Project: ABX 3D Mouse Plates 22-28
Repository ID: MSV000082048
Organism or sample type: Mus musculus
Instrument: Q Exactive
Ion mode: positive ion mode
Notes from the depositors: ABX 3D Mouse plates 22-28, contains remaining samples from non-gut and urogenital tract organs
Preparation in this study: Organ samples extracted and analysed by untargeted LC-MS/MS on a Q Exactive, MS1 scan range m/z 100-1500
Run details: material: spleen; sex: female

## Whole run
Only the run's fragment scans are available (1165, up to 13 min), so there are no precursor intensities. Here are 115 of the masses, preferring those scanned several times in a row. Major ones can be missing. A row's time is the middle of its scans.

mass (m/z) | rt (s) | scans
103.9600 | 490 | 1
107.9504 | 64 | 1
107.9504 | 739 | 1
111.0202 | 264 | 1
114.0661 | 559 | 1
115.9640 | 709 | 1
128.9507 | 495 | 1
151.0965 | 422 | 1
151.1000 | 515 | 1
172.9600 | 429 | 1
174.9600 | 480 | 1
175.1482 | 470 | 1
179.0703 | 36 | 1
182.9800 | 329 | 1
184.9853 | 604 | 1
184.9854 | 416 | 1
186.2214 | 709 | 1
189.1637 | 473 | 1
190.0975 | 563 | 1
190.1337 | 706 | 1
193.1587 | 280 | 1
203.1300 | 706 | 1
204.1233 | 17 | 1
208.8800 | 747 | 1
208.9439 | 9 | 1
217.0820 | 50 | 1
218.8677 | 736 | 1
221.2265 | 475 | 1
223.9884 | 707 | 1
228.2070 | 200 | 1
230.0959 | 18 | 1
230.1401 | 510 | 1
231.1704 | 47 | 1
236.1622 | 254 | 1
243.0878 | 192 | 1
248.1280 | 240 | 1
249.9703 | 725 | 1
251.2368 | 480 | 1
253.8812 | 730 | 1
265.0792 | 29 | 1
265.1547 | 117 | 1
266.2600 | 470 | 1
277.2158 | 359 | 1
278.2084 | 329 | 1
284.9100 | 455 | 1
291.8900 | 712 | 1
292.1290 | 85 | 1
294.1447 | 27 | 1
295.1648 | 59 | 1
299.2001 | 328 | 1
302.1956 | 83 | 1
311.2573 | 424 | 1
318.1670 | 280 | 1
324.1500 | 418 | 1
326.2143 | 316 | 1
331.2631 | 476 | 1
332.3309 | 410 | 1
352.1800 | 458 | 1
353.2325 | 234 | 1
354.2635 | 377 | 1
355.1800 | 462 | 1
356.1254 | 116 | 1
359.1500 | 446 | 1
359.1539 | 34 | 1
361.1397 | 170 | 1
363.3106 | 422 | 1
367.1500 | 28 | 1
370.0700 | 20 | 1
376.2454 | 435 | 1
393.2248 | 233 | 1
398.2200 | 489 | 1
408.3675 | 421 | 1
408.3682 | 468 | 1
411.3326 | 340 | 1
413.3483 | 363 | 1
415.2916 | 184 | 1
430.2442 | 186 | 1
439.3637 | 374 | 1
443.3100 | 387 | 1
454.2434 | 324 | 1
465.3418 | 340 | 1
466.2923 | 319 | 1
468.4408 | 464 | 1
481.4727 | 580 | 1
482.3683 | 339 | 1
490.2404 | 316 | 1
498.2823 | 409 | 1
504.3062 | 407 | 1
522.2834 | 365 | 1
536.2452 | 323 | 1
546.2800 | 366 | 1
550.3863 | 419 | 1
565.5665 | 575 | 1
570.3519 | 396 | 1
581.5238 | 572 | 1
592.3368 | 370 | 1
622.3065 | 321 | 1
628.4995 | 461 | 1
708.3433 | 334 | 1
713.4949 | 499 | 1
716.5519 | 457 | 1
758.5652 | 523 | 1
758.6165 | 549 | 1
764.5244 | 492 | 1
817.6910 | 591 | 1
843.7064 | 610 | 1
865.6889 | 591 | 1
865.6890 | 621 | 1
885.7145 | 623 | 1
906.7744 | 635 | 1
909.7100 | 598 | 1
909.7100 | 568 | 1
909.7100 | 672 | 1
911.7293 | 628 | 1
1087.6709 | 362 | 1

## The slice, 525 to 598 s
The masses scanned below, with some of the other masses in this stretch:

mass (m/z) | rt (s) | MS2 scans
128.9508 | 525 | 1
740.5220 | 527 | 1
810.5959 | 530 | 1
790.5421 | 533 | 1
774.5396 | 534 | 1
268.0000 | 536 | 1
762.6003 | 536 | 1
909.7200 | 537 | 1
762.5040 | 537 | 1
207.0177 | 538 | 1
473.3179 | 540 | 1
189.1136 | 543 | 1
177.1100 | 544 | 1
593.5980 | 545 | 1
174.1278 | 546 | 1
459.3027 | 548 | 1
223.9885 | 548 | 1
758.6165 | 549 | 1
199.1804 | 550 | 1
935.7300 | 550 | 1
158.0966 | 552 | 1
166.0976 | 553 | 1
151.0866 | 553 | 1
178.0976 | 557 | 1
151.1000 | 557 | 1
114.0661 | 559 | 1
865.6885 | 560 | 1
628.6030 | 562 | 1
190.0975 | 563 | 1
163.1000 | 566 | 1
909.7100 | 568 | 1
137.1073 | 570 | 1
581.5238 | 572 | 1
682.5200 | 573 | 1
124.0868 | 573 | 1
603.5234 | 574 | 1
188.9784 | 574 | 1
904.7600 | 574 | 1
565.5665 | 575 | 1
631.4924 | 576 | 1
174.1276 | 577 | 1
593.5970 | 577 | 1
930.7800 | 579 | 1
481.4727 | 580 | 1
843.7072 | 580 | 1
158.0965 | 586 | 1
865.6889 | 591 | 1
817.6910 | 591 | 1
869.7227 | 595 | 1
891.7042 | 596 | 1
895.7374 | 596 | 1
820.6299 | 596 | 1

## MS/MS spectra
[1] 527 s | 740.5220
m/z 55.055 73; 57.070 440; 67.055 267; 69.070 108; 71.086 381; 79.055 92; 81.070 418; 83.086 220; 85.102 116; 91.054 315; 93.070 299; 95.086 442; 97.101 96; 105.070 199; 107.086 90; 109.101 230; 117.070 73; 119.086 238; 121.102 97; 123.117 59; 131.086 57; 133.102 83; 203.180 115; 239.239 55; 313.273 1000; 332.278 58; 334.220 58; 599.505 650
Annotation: PE 36:4, C41H74NO8P, [M+H]+; phosphatidylethanolamine by its class-specific fragments.
Assigned peaks: 55.055: C4H7+; 57.070: C4H9+; 67.055: C5H7+; 69.070: C5H9+; 71.086: C5H11+; 79.055: C6H7+; 81.070: C6H9+; 83.086: C6H11+; 85.102: C6H13+; 91.054: C7H7+; 93.070: C7H9+; 95.086: C7H11+; 97.101: C7H13+; 105.070: C8H9+; 107.086: C8H11+; 109.101: C8H13+; 117.070: C9H9+; 119.086: C9H11+; 121.102: C9H13+; 123.117: C9H15+; 131.086: C10H11+; 133.102: C10H13+; 203.180: C15H23+; 313.273: C19H37O3+; 332.278: C18H38NO4+; 599.505: C39H67O4+

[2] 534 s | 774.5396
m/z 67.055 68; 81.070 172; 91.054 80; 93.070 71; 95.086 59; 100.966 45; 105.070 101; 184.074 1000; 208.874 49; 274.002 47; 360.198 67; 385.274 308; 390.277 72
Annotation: Tentative composition C45H77NO7P+. A better scan would help confirm this.
Assigned peaks: 67.055: C5H7+; 81.070: C6H9+; 91.054: C7H7+; 93.070: C7H9+; 95.086: C7H11+; 105.070: C8H9+; 184.074: C5H15NO4P+; 360.198: C24H26NO2+; 385.274: C25H37O3+; 390.277: C20H41NO4P+

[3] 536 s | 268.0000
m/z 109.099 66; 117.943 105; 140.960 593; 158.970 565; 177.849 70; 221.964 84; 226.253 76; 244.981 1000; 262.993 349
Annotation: Likely inorganic or metal-containing ion.

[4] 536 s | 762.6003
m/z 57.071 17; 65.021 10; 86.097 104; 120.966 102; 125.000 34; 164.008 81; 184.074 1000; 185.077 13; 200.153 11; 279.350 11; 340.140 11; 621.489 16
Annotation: phosphatidylcholine; PC 34:0; C42H84NO8P; [M+H]+.
Assigned peaks: 86.097: C5H12N+; 184.074: C5H15NO4P+

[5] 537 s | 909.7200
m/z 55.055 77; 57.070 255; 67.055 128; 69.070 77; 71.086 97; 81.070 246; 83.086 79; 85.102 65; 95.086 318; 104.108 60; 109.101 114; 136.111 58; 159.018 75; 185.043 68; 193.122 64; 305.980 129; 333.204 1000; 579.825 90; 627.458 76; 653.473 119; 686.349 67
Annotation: Tentative composition C55H98NaO8+.
Assigned peaks: 55.055: C4H7+; 57.070: C4H9+; 67.055: C5H7+; 69.070: C5H9+; 71.086: C5H11+; 81.070: C6H9+; 83.086: C6H11+; 85.102: C6H13+; 95.086: C7H11+; 109.101: C8H13+; 185.043: C6H10NaO5+; 193.122: C12H17O2+; 333.204: C18H30NaO4+; 627.458: C37H64NaO6+; 653.473: C39H66NaO6+

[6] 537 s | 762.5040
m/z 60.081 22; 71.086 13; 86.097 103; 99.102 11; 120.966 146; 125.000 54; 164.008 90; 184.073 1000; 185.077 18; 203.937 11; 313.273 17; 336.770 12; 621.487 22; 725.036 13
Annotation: Tentative composition C41H74NNaO8P+.
Assigned peaks: 86.097: C5H12N+; 164.008: C2H8NNaO4P+

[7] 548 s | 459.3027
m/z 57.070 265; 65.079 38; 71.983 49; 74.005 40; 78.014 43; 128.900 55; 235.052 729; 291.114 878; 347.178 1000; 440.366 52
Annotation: Likely formula C28H43O3P ([M+H]+, ion C28H44O3P+). Class: Benzene and substituted derivatives.
Assigned peaks: 57.070: C4H9+; 235.052: C12H12O3P+; 291.114: C16H20O3P+; 347.178: C20H28O3P+
Candidates for C28H43O3P [M+H]+, with the chance of each: bis(2,4-ditert-butylphenyl) hydrogen phosphite, CC(C)(C)c1ccc(OP(O)Oc2ccc(C(C)(C)C)cc2C(C)(C)C)c(C(C)(C)C)c1 0.49; bis(3,5-ditert-butylphenyl) hydrogen phosphite, CC(C)(C)c1cc(OP(O)Oc2cc(C(C)(C)C)cc(C(C)(C)C)c2)cc(C(C)(C)C)c1 0.03; bis(3,4-ditert-butylphenyl) hydrogen phosphite, CC(C)(C)c1ccc(OP(O)Oc2ccc(C(C)(C)C)c(C(C)(C)C)c2)cc1C(C)(C)C 0.03; other 0.45

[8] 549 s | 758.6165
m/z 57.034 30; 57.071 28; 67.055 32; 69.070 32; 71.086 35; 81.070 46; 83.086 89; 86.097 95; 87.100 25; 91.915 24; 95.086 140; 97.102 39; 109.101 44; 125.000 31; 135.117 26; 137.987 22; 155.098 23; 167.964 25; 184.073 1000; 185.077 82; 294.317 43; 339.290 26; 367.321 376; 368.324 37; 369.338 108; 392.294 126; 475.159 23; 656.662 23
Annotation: Low-mass fragments fit 95.086 C7H11+, 86.097 C5H12N+, 83.086 C6H11+. Formula: undetermined. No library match.

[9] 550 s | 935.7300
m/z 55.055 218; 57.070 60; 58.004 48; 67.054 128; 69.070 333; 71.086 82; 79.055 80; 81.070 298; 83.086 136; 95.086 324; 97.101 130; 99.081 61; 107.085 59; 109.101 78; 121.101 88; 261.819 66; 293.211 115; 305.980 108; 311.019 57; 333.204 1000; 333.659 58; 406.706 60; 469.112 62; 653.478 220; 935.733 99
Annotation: Tentative composition C57H100NaO8+.
Assigned peaks: 55.055: C4H7+; 57.070: C4H9+; 67.054: C5H7+; 69.070: C5H9+; 71.086: C5H11+; 79.055: C6H7+; 81.070: C6H9+; 83.086: C6H11+; 95.086: C7H11+; 97.101: C7H13+; 99.081: C6H11O+; 107.085: C8H11+; 109.101: C8H13+; 121.101: C9H13+; 293.211: C18H29O3+; 333.204: C18H30NaO4+; 935.733: precursor

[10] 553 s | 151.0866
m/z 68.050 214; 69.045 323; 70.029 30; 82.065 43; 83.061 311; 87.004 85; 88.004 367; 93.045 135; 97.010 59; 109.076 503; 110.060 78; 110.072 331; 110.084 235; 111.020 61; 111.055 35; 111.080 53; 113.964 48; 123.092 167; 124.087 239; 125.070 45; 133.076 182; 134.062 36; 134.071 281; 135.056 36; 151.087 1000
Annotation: Likely formula C8H10N2O ([M+H]+, ion C8H11N2O+).
Assigned peaks: 68.050: C4H6N+ (C4H5NO lost); 69.045: C3H5N2+ (C5H6O lost); 70.029: C3H4NO+ (C5H7N lost); 82.065: C5H8N+ (C3H3NO lost); 83.061: C4H7N2+ (C4H4O lost); 93.045: C5H5N2+ (C3H6O lost); 109.076: C6H9N2+ (C2H2O lost); 110.060: C6H8NO+ (C2H3N lost); 111.055: C5H7N2O+ (C3H4 lost); 111.080: C7H11O+ (CN2 lost); 123.092: C7H11N2+ (CO lost); 125.070: C6H9N2O+ (C2H2 lost); 133.076: C8H9N2+ (H2O lost); 135.056: C7H7N2O+ (CH4 lost); 151.087: precursor
Candidates for C8H10N2O [M+H]+, with the chance of each: 4`-Aminoacetanilide, CC(=O)Nc1ccc(N)cc1 0.27; 3-Aminoacetanilide, CC(=O)Nc1cccc(N)c1 0.08; 2-Acetyl-3,5-dimethylpyrazine, CC(=O)c1ncc(C)nc1C 0.05; 2-Acetyl-3,6-dimethylpyrazine, CC(=O)c1nc(C)cnc1C 0.04; other 0.56

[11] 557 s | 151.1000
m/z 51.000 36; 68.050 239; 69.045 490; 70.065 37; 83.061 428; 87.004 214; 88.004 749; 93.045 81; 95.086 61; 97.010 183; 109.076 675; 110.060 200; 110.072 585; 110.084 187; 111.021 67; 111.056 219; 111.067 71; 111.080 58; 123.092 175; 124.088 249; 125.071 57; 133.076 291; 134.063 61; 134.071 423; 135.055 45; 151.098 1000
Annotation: Tentative composition C7H11N4+.
Assigned peaks: 68.050: C4H6N+ (C3H5N3 lost); 69.045: C3H5N2+ (C4H6N2 lost); 70.065: C4H8N+ (C3H3N3 lost); 83.061: C4H7N2+ (C3H4N2 lost); 93.045: C5H5N2+ (C2H6N2 lost); 109.076: C6H9N2+ (CH2N2 lost); 110.072: C5H8N3+ (C2H3N lost); 111.067: C4H7N4+ (C3H4 lost); 124.088: C6H10N3+ (HCN lost); 134.071: C7H8N3+ (NH3 lost); 151.098: precursor

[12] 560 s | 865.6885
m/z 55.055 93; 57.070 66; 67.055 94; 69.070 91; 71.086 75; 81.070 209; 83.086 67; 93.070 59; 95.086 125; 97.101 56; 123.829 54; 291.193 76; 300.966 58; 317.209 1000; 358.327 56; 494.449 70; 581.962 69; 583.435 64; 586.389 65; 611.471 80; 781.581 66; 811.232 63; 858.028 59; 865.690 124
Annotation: Low-mass fragments fit 97.101 C7H13+, 95.086 C7H11+, 93.070 C7H9+, 83.086 C6H11+, 81.070 C6H9+, 71.086 C5H11+, 69.070 C5H9+, 67.055 C5H7+, 57.070 C4H9+, 55.055 C4H7+. Formula: undetermined. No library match.

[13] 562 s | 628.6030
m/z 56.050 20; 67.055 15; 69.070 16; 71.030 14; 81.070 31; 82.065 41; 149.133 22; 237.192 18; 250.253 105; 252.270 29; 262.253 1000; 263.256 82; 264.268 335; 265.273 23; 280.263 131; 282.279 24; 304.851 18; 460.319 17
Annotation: Level 3: Cer 42:3;O2 | C42H79NO3 | [M+H-H2O]+.
Assigned peaks: 82.065: C5H8N+; 250.253: C17H32N+; 262.253: C18H32N+; 264.268: C18H34N+; 280.263: C18H34NO+

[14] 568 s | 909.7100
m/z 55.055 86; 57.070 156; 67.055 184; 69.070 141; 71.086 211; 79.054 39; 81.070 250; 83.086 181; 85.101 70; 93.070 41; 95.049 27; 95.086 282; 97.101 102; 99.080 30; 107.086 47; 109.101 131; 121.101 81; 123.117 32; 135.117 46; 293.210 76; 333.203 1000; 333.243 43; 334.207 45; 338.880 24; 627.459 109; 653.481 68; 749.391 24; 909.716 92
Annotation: Tentative composition C55H98NaO8+.
Assigned peaks: 55.055: C4H7+; 57.070: C4H9+; 67.055: C5H7+; 69.070: C5H9+; 71.086: C5H11+; 81.070: C6H9+; 83.086: C6H11+; 85.101: C6H13+; 93.070: C7H9+; 95.086: C7H11+; 97.101: C7H13+; 107.086: C8H11+; 109.101: C8H13+; 121.101: C9H13+; 135.117: C10H15+; 333.203: C18H30NaO4+; 333.243: C21H33O3+; 627.459: C37H64NaO6+; 909.716: precursor

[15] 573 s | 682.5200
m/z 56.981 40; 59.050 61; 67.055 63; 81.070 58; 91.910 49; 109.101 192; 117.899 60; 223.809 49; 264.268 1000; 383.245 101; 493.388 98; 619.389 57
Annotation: Low-mass fragments fit 109.101 C8H13+, 81.070 C6H9+, 67.055 C5H7+, 59.050 C3H7O+. Tentative formulas, best first: C46H68NO3+ 0.27. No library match.

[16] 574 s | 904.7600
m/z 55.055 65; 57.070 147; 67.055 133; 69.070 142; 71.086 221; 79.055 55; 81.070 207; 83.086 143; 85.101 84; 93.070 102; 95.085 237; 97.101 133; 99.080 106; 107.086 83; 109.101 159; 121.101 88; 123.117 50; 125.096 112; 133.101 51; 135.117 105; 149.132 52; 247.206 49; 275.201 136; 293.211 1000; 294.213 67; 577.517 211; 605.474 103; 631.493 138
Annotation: Tentative composition C55H102NO8+.
Assigned peaks: 55.055: C4H7+; 57.070: C4H9+; 67.055: C5H7+; 69.070: C5H9+; 71.086: C5H11+; 79.055: C6H7+; 81.070: C6H9+; 83.086: C6H11+; 85.101: C6H13+; 93.070: C7H9+; 95.085: C7H11+; 97.101: C7H13+; 99.080: C6H11O+; 107.086: C8H11+; 109.101: C8H13+; 121.101: C9H13+; 123.117: C9H15+; 125.096: C8H13O+; 133.101: C10H13+; 135.117: C10H15+; 149.132: C11H17+; 247.206: C17H27O+; 275.201: C18H27O2+; 293.211: C18H29O3+; 577.517: C37H69O4+; 631.493: C39H67O6+

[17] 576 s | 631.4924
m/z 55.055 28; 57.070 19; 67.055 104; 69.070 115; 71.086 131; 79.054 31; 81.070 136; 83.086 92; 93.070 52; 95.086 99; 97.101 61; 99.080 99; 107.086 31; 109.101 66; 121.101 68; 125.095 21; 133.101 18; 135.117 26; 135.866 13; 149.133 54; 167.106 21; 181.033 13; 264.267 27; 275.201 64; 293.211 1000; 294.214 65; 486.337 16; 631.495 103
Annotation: Tentative composition C39H67O6+. This ion alone may not settle the call.
Assigned peaks: 67.055: C5H7+; 69.070: C5H9+; 71.086: C5H11+; 81.070: C6H9+; 83.086: C6H11+; 93.070: C7H9+; 95.086: C7H11+; 97.101: C7H13+; 99.080: C6H11O+; 109.101: C8H13+; 121.101: C9H13+; 149.133: C11H17+; 275.201: C18H27O2+; 293.211: C18H29O3+; 631.495: precursor

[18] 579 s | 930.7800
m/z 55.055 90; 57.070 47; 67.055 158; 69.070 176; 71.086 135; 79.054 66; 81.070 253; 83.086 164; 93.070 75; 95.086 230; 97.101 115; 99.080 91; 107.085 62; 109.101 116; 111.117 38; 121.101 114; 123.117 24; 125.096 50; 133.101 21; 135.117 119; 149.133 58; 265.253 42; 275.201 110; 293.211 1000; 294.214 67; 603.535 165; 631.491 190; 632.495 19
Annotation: Tentative composition C57H104NO8+.
Assigned peaks: 55.055: C4H7+; 57.070: C4H9+; 67.055: C5H7+; 69.070: C5H9+; 71.086: C5H11+; 79.054: C6H7+; 81.070: C6H9+; 83.086: C6H11+; 93.070: C7H9+; 95.086: C7H11+; 97.101: C7H13+; 99.080: C6H11O+; 107.085: C8H11+; 109.101: C8H13+; 121.101: C9H13+; 125.096: C8H13O+; 135.117: C10H15+; 149.133: C11H17+; 265.253: C18H33O+; 275.201: C18H27O2+; 293.211: C18H29O3+; 603.535: C39H71O4+; 631.491: C39H67O6+

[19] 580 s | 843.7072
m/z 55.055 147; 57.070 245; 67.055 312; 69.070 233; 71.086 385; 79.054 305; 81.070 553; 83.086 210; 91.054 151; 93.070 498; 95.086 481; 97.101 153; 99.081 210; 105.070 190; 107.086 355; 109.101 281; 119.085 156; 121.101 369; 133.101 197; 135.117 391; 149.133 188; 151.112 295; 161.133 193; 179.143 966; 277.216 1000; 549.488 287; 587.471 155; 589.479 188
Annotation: Tentative composition C51H96NaO7+. This ion alone may not settle the call.
Assigned peaks: 55.055: C4H7+; 57.070: C4H9+; 67.055: C5H7+; 69.070: C5H9+; 71.086: C5H11+; 79.054: C6H7+; 81.070: C6H9+; 83.086: C6H11+; 91.054: C7H7+; 93.070: C7H9+; 95.086: C7H11+; 97.101: C7H13+; 99.081: C6H11O+; 105.070: C8H9+; 107.086: C8H11+; 109.101: C8H13+; 119.085: C9H11+; 121.101: C9H13+; 133.101: C10H13+; 135.117: C10H15+; 149.133: C11H17+; 151.112: C10H15O+; 161.133: C12H17+; 179.143: C12H19O+; 277.216: C18H29O2+; 589.479: C35H66NaO5+

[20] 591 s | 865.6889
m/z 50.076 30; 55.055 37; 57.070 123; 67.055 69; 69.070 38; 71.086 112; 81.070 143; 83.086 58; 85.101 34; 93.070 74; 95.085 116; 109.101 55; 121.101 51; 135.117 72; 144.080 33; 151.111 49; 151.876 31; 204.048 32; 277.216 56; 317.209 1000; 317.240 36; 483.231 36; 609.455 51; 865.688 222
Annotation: Tentative composition C53H94NaO7+.
Assigned peaks: 57.070: C4H9+; 67.055: C5H7+; 71.086: C5H11+; 81.070: C6H9+; 83.086: C6H11+; 93.070: C7H9+; 95.085: C7H11+; 109.101: C8H13+; 121.101: C9H13+; 135.117: C10H15+; 151.111: C10H15O+; 277.216: C18H29O2+; 317.209: C18H30NaO3+; 865.688: precursor

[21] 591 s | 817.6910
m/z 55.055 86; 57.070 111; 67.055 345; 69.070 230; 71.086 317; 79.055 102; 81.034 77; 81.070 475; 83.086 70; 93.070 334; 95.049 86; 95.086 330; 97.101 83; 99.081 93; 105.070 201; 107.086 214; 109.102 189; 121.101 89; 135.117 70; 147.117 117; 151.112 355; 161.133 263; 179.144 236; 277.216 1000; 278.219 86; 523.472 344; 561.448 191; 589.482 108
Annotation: Low-mass fragments fit 161.133 C12H17+, 151.112 C10H15O+, 147.117 C11H15+, 135.117 C10H15+, 121.101 C9H13+, 109.102 C8H13+, 107.086 C8H11+, 105.070 C8H9+, 99.081 C6H11O+, 97.101 C7H13+, 95.086 C7H11+, 95.049 C6H7O+, 93.070 C7H9+, 83.086 C6H11+, 81.070 C6H9+, 81.034 C5H5O+, 79.055 C6H7+, 71.086 C5H11+, 69.070 C5H9+, 67.055 C5H7+, 57.070 C4H9+, 55.055 C4H7+. Formula: undetermined. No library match.

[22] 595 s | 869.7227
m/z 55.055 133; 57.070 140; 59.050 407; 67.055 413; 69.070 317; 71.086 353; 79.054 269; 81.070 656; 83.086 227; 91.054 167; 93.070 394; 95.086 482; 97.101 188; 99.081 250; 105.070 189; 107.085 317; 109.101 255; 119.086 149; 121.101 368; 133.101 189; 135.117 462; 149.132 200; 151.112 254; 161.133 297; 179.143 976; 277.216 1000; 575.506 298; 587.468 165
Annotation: Tentative composition C53H98NaO7+. This ion alone may not settle the call.
Assigned peaks: 55.055: C4H7+; 57.070: C4H9+; 59.050: C3H7O+; 67.055: C5H7+; 69.070: C5H9+; 71.086: C5H11+; 79.054: C6H7+; 81.070: C6H9+; 83.086: C6H11+; 91.054: C7H7+; 93.070: C7H9+; 95.086: C7H11+; 97.101: C7H13+; 99.081: C6H11O+; 105.070: C8H9+; 107.085: C8H11+; 109.101: C8H13+; 119.086: C9H11+; 121.101: C9H13+; 133.101: C10H13+; 135.117: C10H15+; 149.132: C11H17+; 151.112: C10H15O+; 161.133: C12H17+; 179.143: C12H19O+; 277.216: C18H29O2+; 575.506: C37H67O4+

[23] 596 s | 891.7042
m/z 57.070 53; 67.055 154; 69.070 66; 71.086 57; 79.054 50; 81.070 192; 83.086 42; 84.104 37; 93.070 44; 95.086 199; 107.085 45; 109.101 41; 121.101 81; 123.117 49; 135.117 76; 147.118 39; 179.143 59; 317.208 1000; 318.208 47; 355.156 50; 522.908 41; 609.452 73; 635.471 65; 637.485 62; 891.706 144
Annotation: Tentative composition C55H96NaO7+.
Assigned peaks: 57.070: C4H9+; 67.055: C5H7+; 69.070: C5H9+; 71.086: C5H11+; 79.054: C6H7+; 81.070: C6H9+; 83.086: C6H11+; 93.070: C7H9+; 95.086: C7H11+; 107.085: C8H11+; 109.101: C8H13+; 121.101: C9H13+; 123.117: C9H15+; 135.117: C10H15+; 179.143: C12H19O+; 317.208: C18H30NaO3+; 355.156: C21H23O5+; 637.485: C41H65O5+; 891.706: precursor

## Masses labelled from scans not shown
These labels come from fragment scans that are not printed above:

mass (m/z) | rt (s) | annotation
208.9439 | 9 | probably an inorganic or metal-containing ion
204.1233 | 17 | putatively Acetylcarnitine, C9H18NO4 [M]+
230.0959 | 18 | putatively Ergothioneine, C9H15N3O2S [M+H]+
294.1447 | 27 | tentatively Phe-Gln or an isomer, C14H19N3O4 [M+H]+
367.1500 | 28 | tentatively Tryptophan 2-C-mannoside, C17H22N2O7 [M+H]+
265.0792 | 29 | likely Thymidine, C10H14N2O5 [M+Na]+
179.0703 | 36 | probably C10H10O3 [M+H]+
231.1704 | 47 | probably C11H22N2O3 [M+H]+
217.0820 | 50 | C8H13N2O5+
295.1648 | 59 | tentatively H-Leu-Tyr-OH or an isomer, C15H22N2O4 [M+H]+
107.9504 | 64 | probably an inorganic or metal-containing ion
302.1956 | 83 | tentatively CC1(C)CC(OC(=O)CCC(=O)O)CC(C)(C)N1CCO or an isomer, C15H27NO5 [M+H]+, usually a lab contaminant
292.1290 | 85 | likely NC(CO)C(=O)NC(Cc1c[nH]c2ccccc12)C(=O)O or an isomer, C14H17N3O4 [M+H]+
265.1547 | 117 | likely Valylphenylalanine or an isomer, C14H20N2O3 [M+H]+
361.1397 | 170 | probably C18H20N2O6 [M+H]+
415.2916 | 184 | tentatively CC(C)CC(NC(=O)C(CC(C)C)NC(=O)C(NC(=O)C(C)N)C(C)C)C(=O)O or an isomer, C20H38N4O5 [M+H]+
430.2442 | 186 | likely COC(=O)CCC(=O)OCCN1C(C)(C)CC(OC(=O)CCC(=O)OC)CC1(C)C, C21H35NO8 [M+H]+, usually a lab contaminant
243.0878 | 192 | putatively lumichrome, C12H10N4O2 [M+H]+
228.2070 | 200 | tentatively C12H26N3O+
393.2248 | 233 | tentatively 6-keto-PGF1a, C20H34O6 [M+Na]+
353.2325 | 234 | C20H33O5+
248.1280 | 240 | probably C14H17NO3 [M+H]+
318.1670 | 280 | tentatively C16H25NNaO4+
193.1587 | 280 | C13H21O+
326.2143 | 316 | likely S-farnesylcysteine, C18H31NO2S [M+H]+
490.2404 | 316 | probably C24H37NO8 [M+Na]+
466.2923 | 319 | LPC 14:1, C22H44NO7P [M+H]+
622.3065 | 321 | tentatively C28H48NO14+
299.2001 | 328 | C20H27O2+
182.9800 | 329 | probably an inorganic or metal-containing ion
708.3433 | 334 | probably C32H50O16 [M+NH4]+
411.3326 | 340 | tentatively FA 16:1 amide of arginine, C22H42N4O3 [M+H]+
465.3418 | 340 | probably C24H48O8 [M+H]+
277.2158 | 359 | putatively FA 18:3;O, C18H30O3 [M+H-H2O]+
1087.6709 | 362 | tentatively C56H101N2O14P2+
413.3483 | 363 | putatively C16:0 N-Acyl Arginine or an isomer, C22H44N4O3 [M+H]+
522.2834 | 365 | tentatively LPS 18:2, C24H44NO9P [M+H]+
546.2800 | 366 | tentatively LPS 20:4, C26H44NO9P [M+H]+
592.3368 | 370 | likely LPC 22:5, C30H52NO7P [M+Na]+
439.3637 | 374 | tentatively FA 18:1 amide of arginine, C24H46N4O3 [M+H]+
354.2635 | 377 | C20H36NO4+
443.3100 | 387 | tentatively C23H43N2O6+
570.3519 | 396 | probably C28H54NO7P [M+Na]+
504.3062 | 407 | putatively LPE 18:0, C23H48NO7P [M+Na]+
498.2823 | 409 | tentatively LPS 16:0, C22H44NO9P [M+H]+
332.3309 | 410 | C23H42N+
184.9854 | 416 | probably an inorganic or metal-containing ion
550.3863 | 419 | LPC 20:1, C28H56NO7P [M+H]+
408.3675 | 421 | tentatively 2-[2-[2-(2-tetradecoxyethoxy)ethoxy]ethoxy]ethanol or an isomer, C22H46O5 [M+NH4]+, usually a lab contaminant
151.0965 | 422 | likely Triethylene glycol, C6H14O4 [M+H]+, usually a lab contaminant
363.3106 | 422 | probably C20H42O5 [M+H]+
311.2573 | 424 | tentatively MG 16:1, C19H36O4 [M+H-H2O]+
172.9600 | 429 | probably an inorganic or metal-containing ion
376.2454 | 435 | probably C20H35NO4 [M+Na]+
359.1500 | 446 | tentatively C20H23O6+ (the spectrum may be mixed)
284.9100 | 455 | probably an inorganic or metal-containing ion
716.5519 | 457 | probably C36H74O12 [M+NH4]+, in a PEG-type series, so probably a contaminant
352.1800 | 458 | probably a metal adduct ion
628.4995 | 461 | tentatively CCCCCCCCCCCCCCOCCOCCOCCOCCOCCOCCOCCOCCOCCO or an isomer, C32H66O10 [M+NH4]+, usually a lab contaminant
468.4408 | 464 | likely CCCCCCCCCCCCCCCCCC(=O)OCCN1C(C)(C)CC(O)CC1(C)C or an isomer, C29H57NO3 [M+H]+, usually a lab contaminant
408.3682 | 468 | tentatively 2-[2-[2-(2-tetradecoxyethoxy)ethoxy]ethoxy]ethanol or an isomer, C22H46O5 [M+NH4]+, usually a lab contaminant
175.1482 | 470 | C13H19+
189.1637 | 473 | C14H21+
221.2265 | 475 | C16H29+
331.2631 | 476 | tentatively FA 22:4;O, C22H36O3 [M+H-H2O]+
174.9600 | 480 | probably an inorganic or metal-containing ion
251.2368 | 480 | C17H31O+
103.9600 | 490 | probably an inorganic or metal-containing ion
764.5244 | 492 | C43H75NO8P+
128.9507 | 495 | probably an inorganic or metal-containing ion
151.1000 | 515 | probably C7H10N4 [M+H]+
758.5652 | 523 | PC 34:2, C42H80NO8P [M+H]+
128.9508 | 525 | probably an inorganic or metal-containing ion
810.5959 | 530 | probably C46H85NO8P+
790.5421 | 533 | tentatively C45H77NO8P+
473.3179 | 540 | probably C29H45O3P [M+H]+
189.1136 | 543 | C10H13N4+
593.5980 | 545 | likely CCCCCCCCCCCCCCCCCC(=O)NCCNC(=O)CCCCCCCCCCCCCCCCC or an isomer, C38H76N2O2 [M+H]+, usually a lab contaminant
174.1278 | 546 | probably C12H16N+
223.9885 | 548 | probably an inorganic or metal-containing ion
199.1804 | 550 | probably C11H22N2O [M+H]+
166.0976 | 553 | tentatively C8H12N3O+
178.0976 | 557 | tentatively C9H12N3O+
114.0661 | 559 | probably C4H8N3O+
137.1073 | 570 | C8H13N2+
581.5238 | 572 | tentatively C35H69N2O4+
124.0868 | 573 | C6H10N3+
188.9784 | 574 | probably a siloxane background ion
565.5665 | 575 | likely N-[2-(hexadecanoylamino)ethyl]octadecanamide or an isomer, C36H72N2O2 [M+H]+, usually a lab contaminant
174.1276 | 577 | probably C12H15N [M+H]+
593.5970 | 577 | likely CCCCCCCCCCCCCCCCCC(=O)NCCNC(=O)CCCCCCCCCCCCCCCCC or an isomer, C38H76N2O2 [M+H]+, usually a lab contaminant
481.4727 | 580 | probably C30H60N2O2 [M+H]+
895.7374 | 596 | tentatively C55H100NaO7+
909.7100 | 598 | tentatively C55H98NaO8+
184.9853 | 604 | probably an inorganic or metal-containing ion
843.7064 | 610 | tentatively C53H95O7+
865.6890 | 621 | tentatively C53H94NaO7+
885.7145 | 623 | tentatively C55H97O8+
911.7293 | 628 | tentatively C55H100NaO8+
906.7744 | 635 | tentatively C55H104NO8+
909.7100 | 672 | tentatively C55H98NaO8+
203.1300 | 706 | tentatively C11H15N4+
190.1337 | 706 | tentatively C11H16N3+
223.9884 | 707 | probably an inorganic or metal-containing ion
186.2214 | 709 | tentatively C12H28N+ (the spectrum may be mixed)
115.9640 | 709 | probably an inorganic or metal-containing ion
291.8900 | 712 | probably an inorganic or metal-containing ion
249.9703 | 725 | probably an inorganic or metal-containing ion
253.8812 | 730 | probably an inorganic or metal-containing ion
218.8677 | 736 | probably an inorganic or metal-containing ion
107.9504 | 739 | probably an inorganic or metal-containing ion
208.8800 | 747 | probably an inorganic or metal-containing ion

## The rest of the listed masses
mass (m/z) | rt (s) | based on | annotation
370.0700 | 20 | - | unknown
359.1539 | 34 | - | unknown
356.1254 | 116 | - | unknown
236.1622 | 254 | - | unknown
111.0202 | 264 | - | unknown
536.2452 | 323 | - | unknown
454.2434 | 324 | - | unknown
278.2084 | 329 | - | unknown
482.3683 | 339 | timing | probably [M+NH4]+ of the molecule that gives 465.3418 (C24H48O8)
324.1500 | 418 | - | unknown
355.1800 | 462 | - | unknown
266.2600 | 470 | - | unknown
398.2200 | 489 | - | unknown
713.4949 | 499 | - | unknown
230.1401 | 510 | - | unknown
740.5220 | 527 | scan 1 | PE 36:4, C41H74NO8P [M+H]+
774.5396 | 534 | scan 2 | tentatively C45H77NO7P+
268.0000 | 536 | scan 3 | probably an inorganic or metal-containing ion
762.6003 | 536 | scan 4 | PC 34:0, C42H84NO8P [M+H]+
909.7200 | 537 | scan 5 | tentatively C55H98NaO8+
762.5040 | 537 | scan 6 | tentatively C41H74NNaO8P+
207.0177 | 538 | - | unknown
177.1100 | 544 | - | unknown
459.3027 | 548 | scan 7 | probably C28H43O3P [M+H]+
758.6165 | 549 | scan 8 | unknown
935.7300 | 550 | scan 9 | tentatively C57H100NaO8+
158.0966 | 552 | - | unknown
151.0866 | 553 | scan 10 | probably C8H10N2O [M+H]+
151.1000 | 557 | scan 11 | tentatively C7H11N4+
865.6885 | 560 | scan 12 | unknown
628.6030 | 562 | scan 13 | Cer 42:3;O2, C42H79NO3 [M+H-H2O]+
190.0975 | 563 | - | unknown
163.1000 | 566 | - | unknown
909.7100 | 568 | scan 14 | tentatively C55H98NaO8+
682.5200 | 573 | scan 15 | unknown
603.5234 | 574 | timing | probably [M+K]+ of the molecule that gives 565.5665 (likely N-[2-(hexadecanoylamino)ethyl]octadecanamide or an isomer), usually a lab contaminant
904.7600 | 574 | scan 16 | tentatively C55H102NO8+
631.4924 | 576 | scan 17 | tentatively C39H67O6+
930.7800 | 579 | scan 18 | tentatively C57H104NO8+
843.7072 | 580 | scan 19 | tentatively C51H96NaO7+
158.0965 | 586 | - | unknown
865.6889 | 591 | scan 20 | tentatively C53H94NaO7+
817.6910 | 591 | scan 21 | unknown
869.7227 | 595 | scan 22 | tentatively C53H98NaO7+
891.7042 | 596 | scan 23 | tentatively C55H96NaO7+
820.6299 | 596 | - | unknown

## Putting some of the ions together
- At 340 s, 2 masses probably come from one molecule, C24H48O8: 465.3418 [M+H]+ and 482.3683 [M+NH4]+.
- At 575 s, 2 masses probably come from one molecule, likely N-[2-(hexadecanoylamino)ethyl]octadecanamide or an isomer (C36H72N2O2), usually a lab contaminant: 565.5665 [M+H]+ and 603.5234 [M+K]+.